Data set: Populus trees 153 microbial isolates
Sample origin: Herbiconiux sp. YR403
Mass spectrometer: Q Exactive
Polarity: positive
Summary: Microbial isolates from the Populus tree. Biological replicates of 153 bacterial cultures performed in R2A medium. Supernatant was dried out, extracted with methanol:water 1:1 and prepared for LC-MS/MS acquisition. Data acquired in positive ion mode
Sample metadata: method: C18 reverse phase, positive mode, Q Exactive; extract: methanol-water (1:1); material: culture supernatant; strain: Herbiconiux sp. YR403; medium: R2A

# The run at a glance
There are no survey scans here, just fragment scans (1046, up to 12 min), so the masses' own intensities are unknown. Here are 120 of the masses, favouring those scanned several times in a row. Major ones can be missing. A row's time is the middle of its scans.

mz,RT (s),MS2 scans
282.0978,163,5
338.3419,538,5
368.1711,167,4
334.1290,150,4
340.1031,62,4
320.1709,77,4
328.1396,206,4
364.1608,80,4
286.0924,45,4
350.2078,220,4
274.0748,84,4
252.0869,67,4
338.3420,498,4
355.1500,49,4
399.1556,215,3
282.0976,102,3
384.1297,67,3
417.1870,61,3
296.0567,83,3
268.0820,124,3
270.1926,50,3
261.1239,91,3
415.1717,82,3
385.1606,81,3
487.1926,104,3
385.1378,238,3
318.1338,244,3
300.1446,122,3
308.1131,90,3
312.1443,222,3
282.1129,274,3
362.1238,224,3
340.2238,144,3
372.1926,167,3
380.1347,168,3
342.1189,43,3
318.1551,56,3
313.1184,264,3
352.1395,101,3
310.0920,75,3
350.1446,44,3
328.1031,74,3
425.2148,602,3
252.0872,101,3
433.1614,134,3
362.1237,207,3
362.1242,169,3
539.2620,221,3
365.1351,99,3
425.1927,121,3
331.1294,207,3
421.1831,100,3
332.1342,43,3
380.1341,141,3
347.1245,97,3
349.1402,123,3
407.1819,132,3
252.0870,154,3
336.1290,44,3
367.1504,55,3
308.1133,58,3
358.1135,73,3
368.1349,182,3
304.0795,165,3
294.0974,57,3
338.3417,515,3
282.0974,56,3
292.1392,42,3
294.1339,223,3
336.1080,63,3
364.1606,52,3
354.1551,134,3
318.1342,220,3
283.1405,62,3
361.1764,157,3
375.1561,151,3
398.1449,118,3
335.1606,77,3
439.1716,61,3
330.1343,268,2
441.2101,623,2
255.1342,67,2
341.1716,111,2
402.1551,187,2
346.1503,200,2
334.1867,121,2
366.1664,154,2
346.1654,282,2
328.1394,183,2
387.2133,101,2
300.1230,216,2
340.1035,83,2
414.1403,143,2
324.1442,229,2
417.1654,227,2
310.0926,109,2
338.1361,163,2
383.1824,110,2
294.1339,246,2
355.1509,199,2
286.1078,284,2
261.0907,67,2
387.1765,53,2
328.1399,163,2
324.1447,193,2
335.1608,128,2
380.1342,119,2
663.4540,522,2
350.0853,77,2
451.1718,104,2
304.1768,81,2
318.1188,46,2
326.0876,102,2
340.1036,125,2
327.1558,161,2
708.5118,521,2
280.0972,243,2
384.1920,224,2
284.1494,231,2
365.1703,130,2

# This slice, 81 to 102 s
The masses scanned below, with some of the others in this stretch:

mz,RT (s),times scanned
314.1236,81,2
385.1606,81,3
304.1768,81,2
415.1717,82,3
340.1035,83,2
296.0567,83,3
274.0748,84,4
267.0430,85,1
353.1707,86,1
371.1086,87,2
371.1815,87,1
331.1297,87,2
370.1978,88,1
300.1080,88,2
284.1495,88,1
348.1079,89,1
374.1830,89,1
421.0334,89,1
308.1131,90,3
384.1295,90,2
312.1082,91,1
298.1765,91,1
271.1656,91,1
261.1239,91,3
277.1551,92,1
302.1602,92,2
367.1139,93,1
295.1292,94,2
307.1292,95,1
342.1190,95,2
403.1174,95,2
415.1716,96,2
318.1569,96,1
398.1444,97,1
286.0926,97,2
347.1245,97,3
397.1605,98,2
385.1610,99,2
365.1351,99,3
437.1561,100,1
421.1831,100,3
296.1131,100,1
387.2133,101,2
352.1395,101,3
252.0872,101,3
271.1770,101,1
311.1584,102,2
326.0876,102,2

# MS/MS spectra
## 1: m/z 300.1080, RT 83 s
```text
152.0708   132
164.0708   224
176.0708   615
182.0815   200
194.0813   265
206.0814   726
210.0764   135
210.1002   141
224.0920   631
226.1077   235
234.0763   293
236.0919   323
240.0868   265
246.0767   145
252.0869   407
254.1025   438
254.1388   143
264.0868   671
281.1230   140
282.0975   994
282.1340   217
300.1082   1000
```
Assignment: Ion formula C13H18NO7+; adduct and structure open.
Peak formulas, by exact mass:
300.1082: C13H18NO7+ (precursor)
282.0975: C13H16NO6+ loss of H2O
264.0868: C13H14NO5+ loss of 2 H2O
254.1025: C12H16NO5+ loss of CH2O2
252.0869: C12H14NO5+ loss of CH4O2
246.0767: C13H12NO4+ loss of 3 H2O
240.0868: C11H14NO5+ loss of C2H4O2
236.0919: C12H14NO4+ loss of CH2O2 + H2O
234.0763: C12H12NO4+
226.1077: C11H16NO4+ loss of C2H2O3
224.0920: C11H14NO4+ loss of C2H4O3
210.0764: C10H12NO4+ loss of C3H6O3
206.0814: C11H12NO3+ loss of C2H6O4
194.0813: C10H12NO3+
182.0815: C9H12NO3+
176.0708: C10H10NO2+
164.0708: C9H10NO2+
152.0708: C8H10NO2+

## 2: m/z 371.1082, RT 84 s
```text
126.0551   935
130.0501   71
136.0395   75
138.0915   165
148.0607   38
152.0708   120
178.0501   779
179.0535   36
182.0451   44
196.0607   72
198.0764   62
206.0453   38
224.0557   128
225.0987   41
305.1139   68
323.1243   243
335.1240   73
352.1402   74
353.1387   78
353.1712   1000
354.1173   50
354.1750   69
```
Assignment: C15H19N2O9+; most likely C15H18N2O9 as [M+H]+. No structure assigned. Class: Carboxylic acids and derivatives.
Peak formulas, by exact mass:
224.0557: C10H10NO5+
198.0764: C9H12NO4+
196.0607: C9H10NO4+
182.0451: C8H8NO4+
178.0501: C9H8NO3+
152.0708: C8H10NO2+
138.0915: C8H12NO+
136.0395: C7H6NO2+
130.0501: C5H8NO3+

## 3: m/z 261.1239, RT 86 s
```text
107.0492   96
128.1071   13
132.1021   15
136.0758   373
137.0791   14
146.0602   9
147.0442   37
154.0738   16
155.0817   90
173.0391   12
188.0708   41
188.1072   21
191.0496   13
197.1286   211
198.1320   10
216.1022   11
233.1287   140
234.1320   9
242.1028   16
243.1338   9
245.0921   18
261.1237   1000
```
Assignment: Ion formula C14H17N2O3+; adduct and structure open. Class: Carboxylic acids and derivatives.
Peak formulas, by exact mass:
261.1237: C14H17N2O3+ (precursor)
245.0921: C13H13N2O3+ loss of CH4
233.1287: C13H17N2O2+ loss of CO
188.1072: C12H14NO+ loss of C2H3NO2
188.0708: C11H10NO2+ loss of C3H7NO
155.0817: C7H11N2O2+
147.0442: C9H7O2+
136.0758: C8H10NO+
107.0492: C7H7O+

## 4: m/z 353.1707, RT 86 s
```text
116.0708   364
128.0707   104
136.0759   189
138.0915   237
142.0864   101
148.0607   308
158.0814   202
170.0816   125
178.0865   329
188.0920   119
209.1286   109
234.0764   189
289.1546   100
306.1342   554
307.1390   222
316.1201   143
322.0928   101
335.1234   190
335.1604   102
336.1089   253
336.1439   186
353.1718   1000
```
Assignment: Tentative composition C17H25N2O6+.
Peak formulas, by exact mass:
353.1718: C17H25N2O6+ (precursor)
336.1439: C17H22NO6+ loss of NH3
335.1604: C17H23N2O5+ loss of H2O
306.1342: C16H20NO5+ loss of CH5NO
289.1546: C16H21N2O3+ loss of CH2O2 + H2O
234.0764: C12H12NO4+
209.1286: C11H17N2O2+
188.0920: C8H14NO4+
178.0865: C10H12NO2+
170.0816: C8H12NO3+
158.0814: C7H12NO3+
148.0607: C5H10NO4+
142.0864: C7H12NO2+
138.0915: C8H12NO+
136.0759: C8H10NO+
128.0707: C6H10NO2+
116.0708: C5H10NO2+

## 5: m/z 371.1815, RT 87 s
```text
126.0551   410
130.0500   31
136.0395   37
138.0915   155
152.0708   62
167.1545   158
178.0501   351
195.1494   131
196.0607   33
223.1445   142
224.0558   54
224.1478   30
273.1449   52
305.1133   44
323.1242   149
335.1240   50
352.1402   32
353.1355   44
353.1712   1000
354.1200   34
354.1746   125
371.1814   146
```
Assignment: Tentative composition C17H27N2O7+.
Peak formulas, by exact mass:
371.1814: C17H27N2O7+ (precursor)
353.1712: C17H25N2O6+ loss of H2O
323.1242: C15H19N2O6+
305.1133: C15H17N2O5+
273.1449: C12H21N2O5+ loss of C5H6O2
224.0558: C10H10NO5+
223.1445: C12H19N2O2+
195.1494: C11H19N2O+
178.0501: C9H8NO3+
167.1545: C10H19N2+
152.0708: C8H10NO2+
138.0915: C8H12NO+

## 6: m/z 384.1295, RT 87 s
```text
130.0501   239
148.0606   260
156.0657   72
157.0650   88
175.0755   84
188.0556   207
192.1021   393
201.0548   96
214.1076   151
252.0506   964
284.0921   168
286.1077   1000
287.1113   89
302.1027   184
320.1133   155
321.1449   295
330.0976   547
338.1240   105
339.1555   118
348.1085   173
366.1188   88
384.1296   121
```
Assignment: C17H22NO9+; most likely C17H21NO9 as [M+H]+. No structure assigned.
Peak formulas, by exact mass:
384.1296: C17H22NO9+ (precursor)
366.1188: C17H20NO8+ loss of H2O
348.1085: C17H18NO7+ loss of 2 H2O
338.1240: C16H20NO7+ loss of CH2O2
330.0976: C17H16NO6+ loss of 3 H2O
320.1133: C16H18NO6+ loss of CH2O2 + H2O
302.1027: C16H16NO5+
286.1077: C16H16NO4+
284.0921: C16H14NO4+
252.0506: C11H10NO6+
214.1076: C10H16NO4+
201.0548: C12H9O3+
192.1021: C11H14NO2+
188.0556: C7H10NO5+
175.0755: C11H11O2+
157.0650: C11H9O+
156.0657: C7H10NO3+
148.0606: C5H10NO4+
130.0501: C5H8NO3+

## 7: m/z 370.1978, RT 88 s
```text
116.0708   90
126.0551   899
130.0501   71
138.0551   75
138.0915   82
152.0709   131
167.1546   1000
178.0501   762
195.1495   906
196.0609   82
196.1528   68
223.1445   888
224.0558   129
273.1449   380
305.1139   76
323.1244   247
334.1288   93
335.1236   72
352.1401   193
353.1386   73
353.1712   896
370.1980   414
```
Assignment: Tentative composition C17H28N3O6+.
Peak formulas, by exact mass:
370.1980: C17H28N3O6+ (precursor)
353.1712: C17H25N2O6+ loss of NH3
273.1449: C12H21N2O5+ loss of C5H7NO
224.0558: C10H10NO5+
223.1445: C12H19N2O2+
196.0609: C9H10NO4+
195.1495: C11H19N2O+
178.0501: C9H8NO3+
167.1546: C10H19N2+
152.0709: C8H10NO2+
138.0915: C8H12NO+
138.0551: C7H8NO2+
130.0501: C5H8NO3+
116.0708: C5H10NO2+

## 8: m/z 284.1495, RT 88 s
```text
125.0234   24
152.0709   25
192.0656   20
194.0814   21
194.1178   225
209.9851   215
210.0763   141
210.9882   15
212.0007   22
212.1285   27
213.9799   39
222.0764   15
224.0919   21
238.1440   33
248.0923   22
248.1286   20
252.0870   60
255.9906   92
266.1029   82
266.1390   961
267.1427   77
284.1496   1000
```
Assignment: C14H22NO5+; most likely C14H21NO5 as [M+H]+. No structure assigned.
Peak formulas, by exact mass:
284.1496: C14H22NO5+ (precursor)
266.1390: C14H20NO4+ loss of H2O
210.0763: C10H12NO4+ loss of C4H10O
194.1178: C11H16NO2+ loss of C3H6O3

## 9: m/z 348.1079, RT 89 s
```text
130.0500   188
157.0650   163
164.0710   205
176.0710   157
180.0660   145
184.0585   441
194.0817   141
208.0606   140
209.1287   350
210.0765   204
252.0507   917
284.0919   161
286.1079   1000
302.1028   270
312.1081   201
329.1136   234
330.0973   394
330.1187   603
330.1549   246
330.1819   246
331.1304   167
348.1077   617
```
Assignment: Elutes with scan 6, and the two masses fit one molecule, C17H21NO9, as [M+H]+ there and [M+H-2H2O]+ here. That would make the ion C17H18NO7+.
Peak formulas, by exact mass:
348.1077: C17H18NO7+ (precursor)
330.0973: C17H16NO6+ loss of H2O
302.1028: C16H16NO5+ loss of CH2O2
286.1079: C16H16NO4+ loss of CH2O3
284.0919: C16H14NO4+ loss of CH2O2 + H2O
252.0507: C11H10NO6+ loss of C6H8O
210.0765: C10H12NO4+
208.0606: C10H10NO4+
194.0817: C10H12NO3+
180.0660: C9H10NO3+
176.0710: C10H10NO2+
164.0710: C9H10NO2+
157.0650: C11H9O+
130.0500: C5H8NO3+

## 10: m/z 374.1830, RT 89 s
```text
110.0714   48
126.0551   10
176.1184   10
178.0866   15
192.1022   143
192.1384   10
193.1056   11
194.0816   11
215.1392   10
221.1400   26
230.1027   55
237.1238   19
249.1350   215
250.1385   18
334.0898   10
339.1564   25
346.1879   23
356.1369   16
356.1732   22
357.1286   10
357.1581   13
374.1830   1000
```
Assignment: Tentative composition C18H24N5O4+.
Peak formulas, by exact mass:
374.1830: C18H24N5O4+ (precursor)
356.1732: C18H22N5O3+ loss of H2O
346.1879: C17H24N5O3+ loss of CO
249.1350: C12H17N4O2+
237.1238: C12H17N2O3+
215.1392: C10H19N2O3+
194.0816: C10H12NO3+
192.1384: C12H18NO+
192.1022: C11H14NO2+
178.0866: C10H12NO2+
176.1184: C10H14N3+
110.0714: C5H8N3+

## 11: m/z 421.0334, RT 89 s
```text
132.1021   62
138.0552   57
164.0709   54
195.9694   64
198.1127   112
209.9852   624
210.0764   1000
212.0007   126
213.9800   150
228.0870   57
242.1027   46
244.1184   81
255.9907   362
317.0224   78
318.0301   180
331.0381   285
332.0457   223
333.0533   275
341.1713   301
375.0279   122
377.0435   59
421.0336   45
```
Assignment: Tentative composition C17H16Cl2N2NaO5+. Class: Benzene and substituted derivatives.
Peak formulas, by exact mass:
421.0336: C17H16Cl2N2NaO5+ (precursor)
377.0435: C16H16Cl2N2NaO3+ loss of CO2
375.0279: C16H14Cl2N2NaO3+ loss of CH2O2
255.9907: C9H9Cl2NNaO2+
242.1027: C11H16NO5+
228.0870: C10H14NO5+
213.9800: C7H7Cl2NNaO+
212.0007: C8H9Cl2NNa+
210.0764: C10H12NO4+
209.9852: C8H7Cl2NNa+
195.9694: C7H5Cl2NNa+
164.0709: C9H10NO2+
138.0552: C7H8NO2+

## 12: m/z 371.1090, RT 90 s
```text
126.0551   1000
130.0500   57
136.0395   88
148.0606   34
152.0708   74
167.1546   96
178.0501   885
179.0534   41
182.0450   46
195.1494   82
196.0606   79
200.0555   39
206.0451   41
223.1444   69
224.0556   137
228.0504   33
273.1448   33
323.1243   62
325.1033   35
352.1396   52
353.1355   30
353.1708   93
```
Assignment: C15H19N2O9+; most likely C15H18N2O9 as [M+H]+. No structure assigned. Class: Carboxylic acids and derivatives.
Peak formulas, by exact mass:
224.0556: C10H10NO5+
206.0451: C10H8NO4+
196.0606: C9H10NO4+
182.0450: C8H8NO4+
178.0501: C9H8NO3+
152.0708: C8H10NO2+
136.0395: C7H6NO2+
130.0500: C5H8NO3+

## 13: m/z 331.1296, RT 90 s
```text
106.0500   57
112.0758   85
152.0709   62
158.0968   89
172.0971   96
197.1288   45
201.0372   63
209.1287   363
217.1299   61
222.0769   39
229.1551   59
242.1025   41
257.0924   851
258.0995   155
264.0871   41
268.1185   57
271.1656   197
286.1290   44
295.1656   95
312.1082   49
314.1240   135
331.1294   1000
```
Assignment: Small ions: 172.0971 C8H14NO3+, 158.0968 C11H12N+, 152.0709 C8H10NO2+, 112.0758 C6H10NO+, 106.0500 C3H8NO3+. Ranked ion formulas (unconfirmed): C17H19N2O5+, score 0.21.

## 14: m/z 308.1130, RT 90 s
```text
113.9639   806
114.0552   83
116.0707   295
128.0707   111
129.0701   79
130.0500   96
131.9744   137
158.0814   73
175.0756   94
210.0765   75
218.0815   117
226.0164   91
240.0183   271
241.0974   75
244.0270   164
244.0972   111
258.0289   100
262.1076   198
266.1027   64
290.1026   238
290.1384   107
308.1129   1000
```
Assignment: Tentative composition C15H18NO6+.

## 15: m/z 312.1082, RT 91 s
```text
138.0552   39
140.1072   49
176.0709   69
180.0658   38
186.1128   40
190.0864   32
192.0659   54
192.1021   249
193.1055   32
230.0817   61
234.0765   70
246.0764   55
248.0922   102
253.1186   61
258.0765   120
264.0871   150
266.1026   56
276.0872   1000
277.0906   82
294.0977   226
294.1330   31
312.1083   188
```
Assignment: Ion formula C14H18NO7+; adduct and structure open.
Peak formulas, by exact mass:
312.1083: C14H18NO7+ (precursor)
294.0977: C14H16NO6+ loss of H2O
276.0872: C14H14NO5+ loss of 2 H2O
266.1026: C13H16NO5+ loss of CH2O2
264.0871: C13H14NO5+ loss of CH4O2
258.0765: C14H12NO4+ loss of 3 H2O
248.0922: C13H14NO4+ loss of CH2O2 + H2O
246.0764: C13H12NO4+
234.0765: C12H12NO4+ loss of C2H6O3
230.0817: C13H12NO3+
192.1021: C11H14NO2+
192.0659: C10H10NO3+
176.0709: C10H10NO2+
140.1072: C8H14NO+

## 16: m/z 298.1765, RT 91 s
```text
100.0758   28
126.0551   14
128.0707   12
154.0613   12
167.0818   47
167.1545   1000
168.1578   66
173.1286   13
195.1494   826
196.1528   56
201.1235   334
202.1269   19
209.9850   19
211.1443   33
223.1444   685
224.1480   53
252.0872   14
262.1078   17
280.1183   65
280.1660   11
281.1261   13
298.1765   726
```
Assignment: Tentative composition C14H24N3O4+.
Peak formulas, by exact mass:
298.1765: C14H24N3O4+ (precursor)
223.1444: C12H19N2O2+ loss of C2H5NO2
201.1235: C9H17N2O3+ loss of C5H7NO
195.1494: C11H19N2O+
167.1545: C10H19N2+
167.0818: C8H11N2O2+

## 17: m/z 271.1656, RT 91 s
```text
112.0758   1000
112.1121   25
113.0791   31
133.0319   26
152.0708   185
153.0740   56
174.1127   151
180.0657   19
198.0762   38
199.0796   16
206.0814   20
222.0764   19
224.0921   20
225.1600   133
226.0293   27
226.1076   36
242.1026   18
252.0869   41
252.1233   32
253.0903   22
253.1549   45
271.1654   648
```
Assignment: C13H23N2O4+; most likely C13H22N2O4 as [M+H]+. No structure assigned. Class: Carboxylic acids and derivatives.
Peak formulas, by exact mass:
271.1654: C13H23N2O4+ (precursor)
253.1549: C13H21N2O3+ loss of H2O
225.1600: C12H21N2O2+ loss of CH2O2
174.1127: C8H16NO3+ loss of C5H7NO
152.0708: C8H10NO2+
112.0758: C6H10NO+

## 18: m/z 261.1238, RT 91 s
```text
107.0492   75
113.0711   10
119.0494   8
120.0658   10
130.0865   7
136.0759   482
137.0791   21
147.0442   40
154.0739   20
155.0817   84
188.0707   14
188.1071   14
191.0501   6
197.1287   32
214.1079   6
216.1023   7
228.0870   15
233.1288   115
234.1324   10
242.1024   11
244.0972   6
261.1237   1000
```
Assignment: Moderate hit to cyclo(tyrosyl-prolyl), O=C1C(Cc2ccc(O)cc2)N=C(O)C2CCCN12; C14H16N2O3 as [M+H]+. The formula is firmer than the structure. Belongs to Organic acids and derivatives > Carboxylic acids and derivatives.
Peak formulas, by exact mass:
261.1237: C14H17N2O3+ (precursor)
233.1288: C13H17N2O2+ loss of CO
188.1071: C12H14NO+ loss of C2H3NO2
155.0817: C7H11N2O2+
147.0442: C9H7O2+
136.0759: C8H10NO+
119.0494: C8H7O+
113.0711: C5H9N2O+
107.0492: C7H7O+

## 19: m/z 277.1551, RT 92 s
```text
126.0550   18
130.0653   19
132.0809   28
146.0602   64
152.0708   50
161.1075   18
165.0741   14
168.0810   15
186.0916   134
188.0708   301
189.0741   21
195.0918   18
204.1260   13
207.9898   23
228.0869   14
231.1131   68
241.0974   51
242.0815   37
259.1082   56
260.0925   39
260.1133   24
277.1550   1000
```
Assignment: Tentative composition C15H21N2O3+.
Peak formulas, by exact mass:
277.1550: C15H21N2O3+ (precursor)
231.1131: C13H15N2O2+ loss of C2H6O
195.0918: C13H11N2+
188.0708: C11H10NO2+ loss of C4H11NO
186.0916: C12H12NO+ loss of C3H9NO2
168.0810: C12H10N+
161.1075: C10H13N2+
152.0708: C8H10NO2+
146.0602: C9H8NO+
132.0809: C9H10N+
130.0653: C9H8N+

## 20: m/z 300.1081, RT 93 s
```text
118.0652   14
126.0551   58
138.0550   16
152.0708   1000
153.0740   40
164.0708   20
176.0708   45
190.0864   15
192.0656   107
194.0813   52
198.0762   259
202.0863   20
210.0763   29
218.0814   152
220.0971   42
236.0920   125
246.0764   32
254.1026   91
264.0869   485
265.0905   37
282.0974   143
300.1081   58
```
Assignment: C13H18NO7+; most likely C13H17NO7 as [M+H]+. No structure assigned.
Peak formulas, by exact mass:
300.1081: C13H18NO7+ (precursor)
282.0974: C13H16NO6+ loss of H2O
264.0869: C13H14NO5+ loss of 2 H2O
254.1026: C12H16NO5+ loss of CH2O2
236.0920: C12H14NO4+ loss of CH2O2 + H2O
220.0971: C12H14NO3+ loss of CH4O4
218.0814: C12H12NO3+
198.0762: C9H12NO4+
194.0813: C10H12NO3+
192.0656: C10H10NO3+
176.0708: C10H10NO2+
152.0708: C8H10NO2+

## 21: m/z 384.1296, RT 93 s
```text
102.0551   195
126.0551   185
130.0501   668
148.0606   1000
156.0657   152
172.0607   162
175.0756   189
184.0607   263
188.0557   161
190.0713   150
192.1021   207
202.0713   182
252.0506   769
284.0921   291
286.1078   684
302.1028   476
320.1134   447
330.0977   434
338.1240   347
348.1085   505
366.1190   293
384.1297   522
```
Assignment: C17H22NO9+; most likely C17H21NO9 as [M+H]+. No structure assigned.
Peak formulas, by exact mass:
384.1297: C17H22NO9+ (precursor)
366.1190: C17H20NO8+ loss of H2O
348.1085: C17H18NO7+ loss of 2 H2O
338.1240: C16H20NO7+ loss of CH2O2
330.0977: C17H16NO6+ loss of 3 H2O
320.1134: C16H18NO6+ loss of CH2O2 + H2O
302.1028: C16H16NO5+
286.1078: C16H16NO4+
284.0921: C16H14NO4+
252.0506: C11H10NO6+
202.0713: C8H12NO5+
192.1021: C11H14NO2+
190.0713: C7H12NO5+
188.0557: C7H10NO5+
184.0607: C8H10NO4+
175.0756: C11H11O2+
172.0607: C7H10NO4+
156.0657: C7H10NO3+
148.0606: C5H10NO4+
130.0501: C5H8NO3+
102.0551: C4H8NO2+

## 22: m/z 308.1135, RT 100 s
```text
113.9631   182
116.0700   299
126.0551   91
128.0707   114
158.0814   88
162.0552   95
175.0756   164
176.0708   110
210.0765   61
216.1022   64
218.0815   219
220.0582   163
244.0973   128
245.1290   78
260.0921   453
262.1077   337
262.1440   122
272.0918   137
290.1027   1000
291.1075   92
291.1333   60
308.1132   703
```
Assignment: Ion formula C15H18NO6+; adduct and structure open.
Peak formulas, by exact mass:
308.1132: C15H18NO6+ (precursor)
290.1027: C15H16NO5+ loss of H2O
272.0918: C15H14NO4+ loss of 2 H2O
262.1077: C14H16NO4+ loss of CH2O2
260.0921: C14H14NO4+ loss of CH4O2
244.0973: C14H14NO3+ loss of CH2O2 + H2O
218.0815: C12H12NO3+ loss of C3H6O3
216.1022: C13H14NO2+ loss of C2H4O4
210.0765: C10H12NO4+ loss of C5H6O2
176.0708: C10H10NO2+
175.0756: C11H11O2+
162.0552: C9H8NO2+
158.0814: C7H12NO3+
128.0707: C6H10NO2+
116.0700: C5H10NO2+

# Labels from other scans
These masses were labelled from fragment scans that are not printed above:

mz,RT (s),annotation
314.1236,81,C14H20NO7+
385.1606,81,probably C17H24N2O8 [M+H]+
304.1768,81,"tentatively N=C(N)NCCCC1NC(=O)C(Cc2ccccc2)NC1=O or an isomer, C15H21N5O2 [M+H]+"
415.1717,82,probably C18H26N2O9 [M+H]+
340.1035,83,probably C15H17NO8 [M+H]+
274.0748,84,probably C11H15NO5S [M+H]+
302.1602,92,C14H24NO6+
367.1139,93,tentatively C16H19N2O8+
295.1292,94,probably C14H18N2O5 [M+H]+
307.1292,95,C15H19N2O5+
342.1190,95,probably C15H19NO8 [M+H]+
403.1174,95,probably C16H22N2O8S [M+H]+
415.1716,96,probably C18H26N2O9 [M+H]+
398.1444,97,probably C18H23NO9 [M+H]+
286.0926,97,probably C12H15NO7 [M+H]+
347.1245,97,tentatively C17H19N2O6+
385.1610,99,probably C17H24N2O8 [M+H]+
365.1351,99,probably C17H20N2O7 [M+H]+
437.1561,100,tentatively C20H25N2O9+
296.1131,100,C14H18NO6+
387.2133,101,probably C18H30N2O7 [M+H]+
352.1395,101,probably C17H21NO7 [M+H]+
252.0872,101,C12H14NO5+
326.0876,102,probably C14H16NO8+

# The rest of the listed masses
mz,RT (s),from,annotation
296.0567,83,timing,probably [M+Na]+ of the molecule that gives 274.0748 (C11H15NO5S)
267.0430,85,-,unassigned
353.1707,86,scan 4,tentatively C17H25N2O6+
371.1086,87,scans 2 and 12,probably C15H18N2O9 [M+H]+
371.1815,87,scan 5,tentatively C17H27N2O7+
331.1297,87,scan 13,unassigned
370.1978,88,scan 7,tentatively C17H28N3O6+
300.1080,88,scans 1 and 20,probably C13H17NO7 [M+H]+
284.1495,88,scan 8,probably C14H21NO5 [M+H]+
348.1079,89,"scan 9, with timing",probably [M+H-2H2O]+ of the molecule that gives 384.1295 (C17H21NO9)
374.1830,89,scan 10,tentatively C18H24N5O4+
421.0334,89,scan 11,tentatively C17H16Cl2N2NaO5+
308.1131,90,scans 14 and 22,tentatively C15H18NO6+
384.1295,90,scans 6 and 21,probably C17H21NO9 [M+H]+
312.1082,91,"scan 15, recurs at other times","C14H18NO7+ (perhaps background, or a peak's tail)"
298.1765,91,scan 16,tentatively C14H24N3O4+
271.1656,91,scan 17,probably C13H22N2O4 [M+H]+
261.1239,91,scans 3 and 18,"tentatively cyclo(tyrosyl-prolyl) or an isomer, C14H16N2O3 [M+H]+"
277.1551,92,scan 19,tentatively C15H21N2O3+
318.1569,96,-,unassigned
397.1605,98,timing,probably [M+H-H2O]+ of the molecule that gives 415.1716 (C18H26N2O9)
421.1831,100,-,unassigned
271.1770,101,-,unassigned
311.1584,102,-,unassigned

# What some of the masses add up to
- At 84 s, 2 masses probably come from one molecule, C11H15NO5S: 274.0748 [M+H]+ and 296.0567 [M+Na]+.
- At 90 s, 2 masses probably come from one molecule, C17H21NO9: 384.1295 [M+H]+ and 348.1079 [M+H-2H2O]+.
- At 96 s, 2 masses probably come from one molecule, C18H26N2O9: 415.1716 [M+H]+ and 397.1605 [M+H-H2O]+.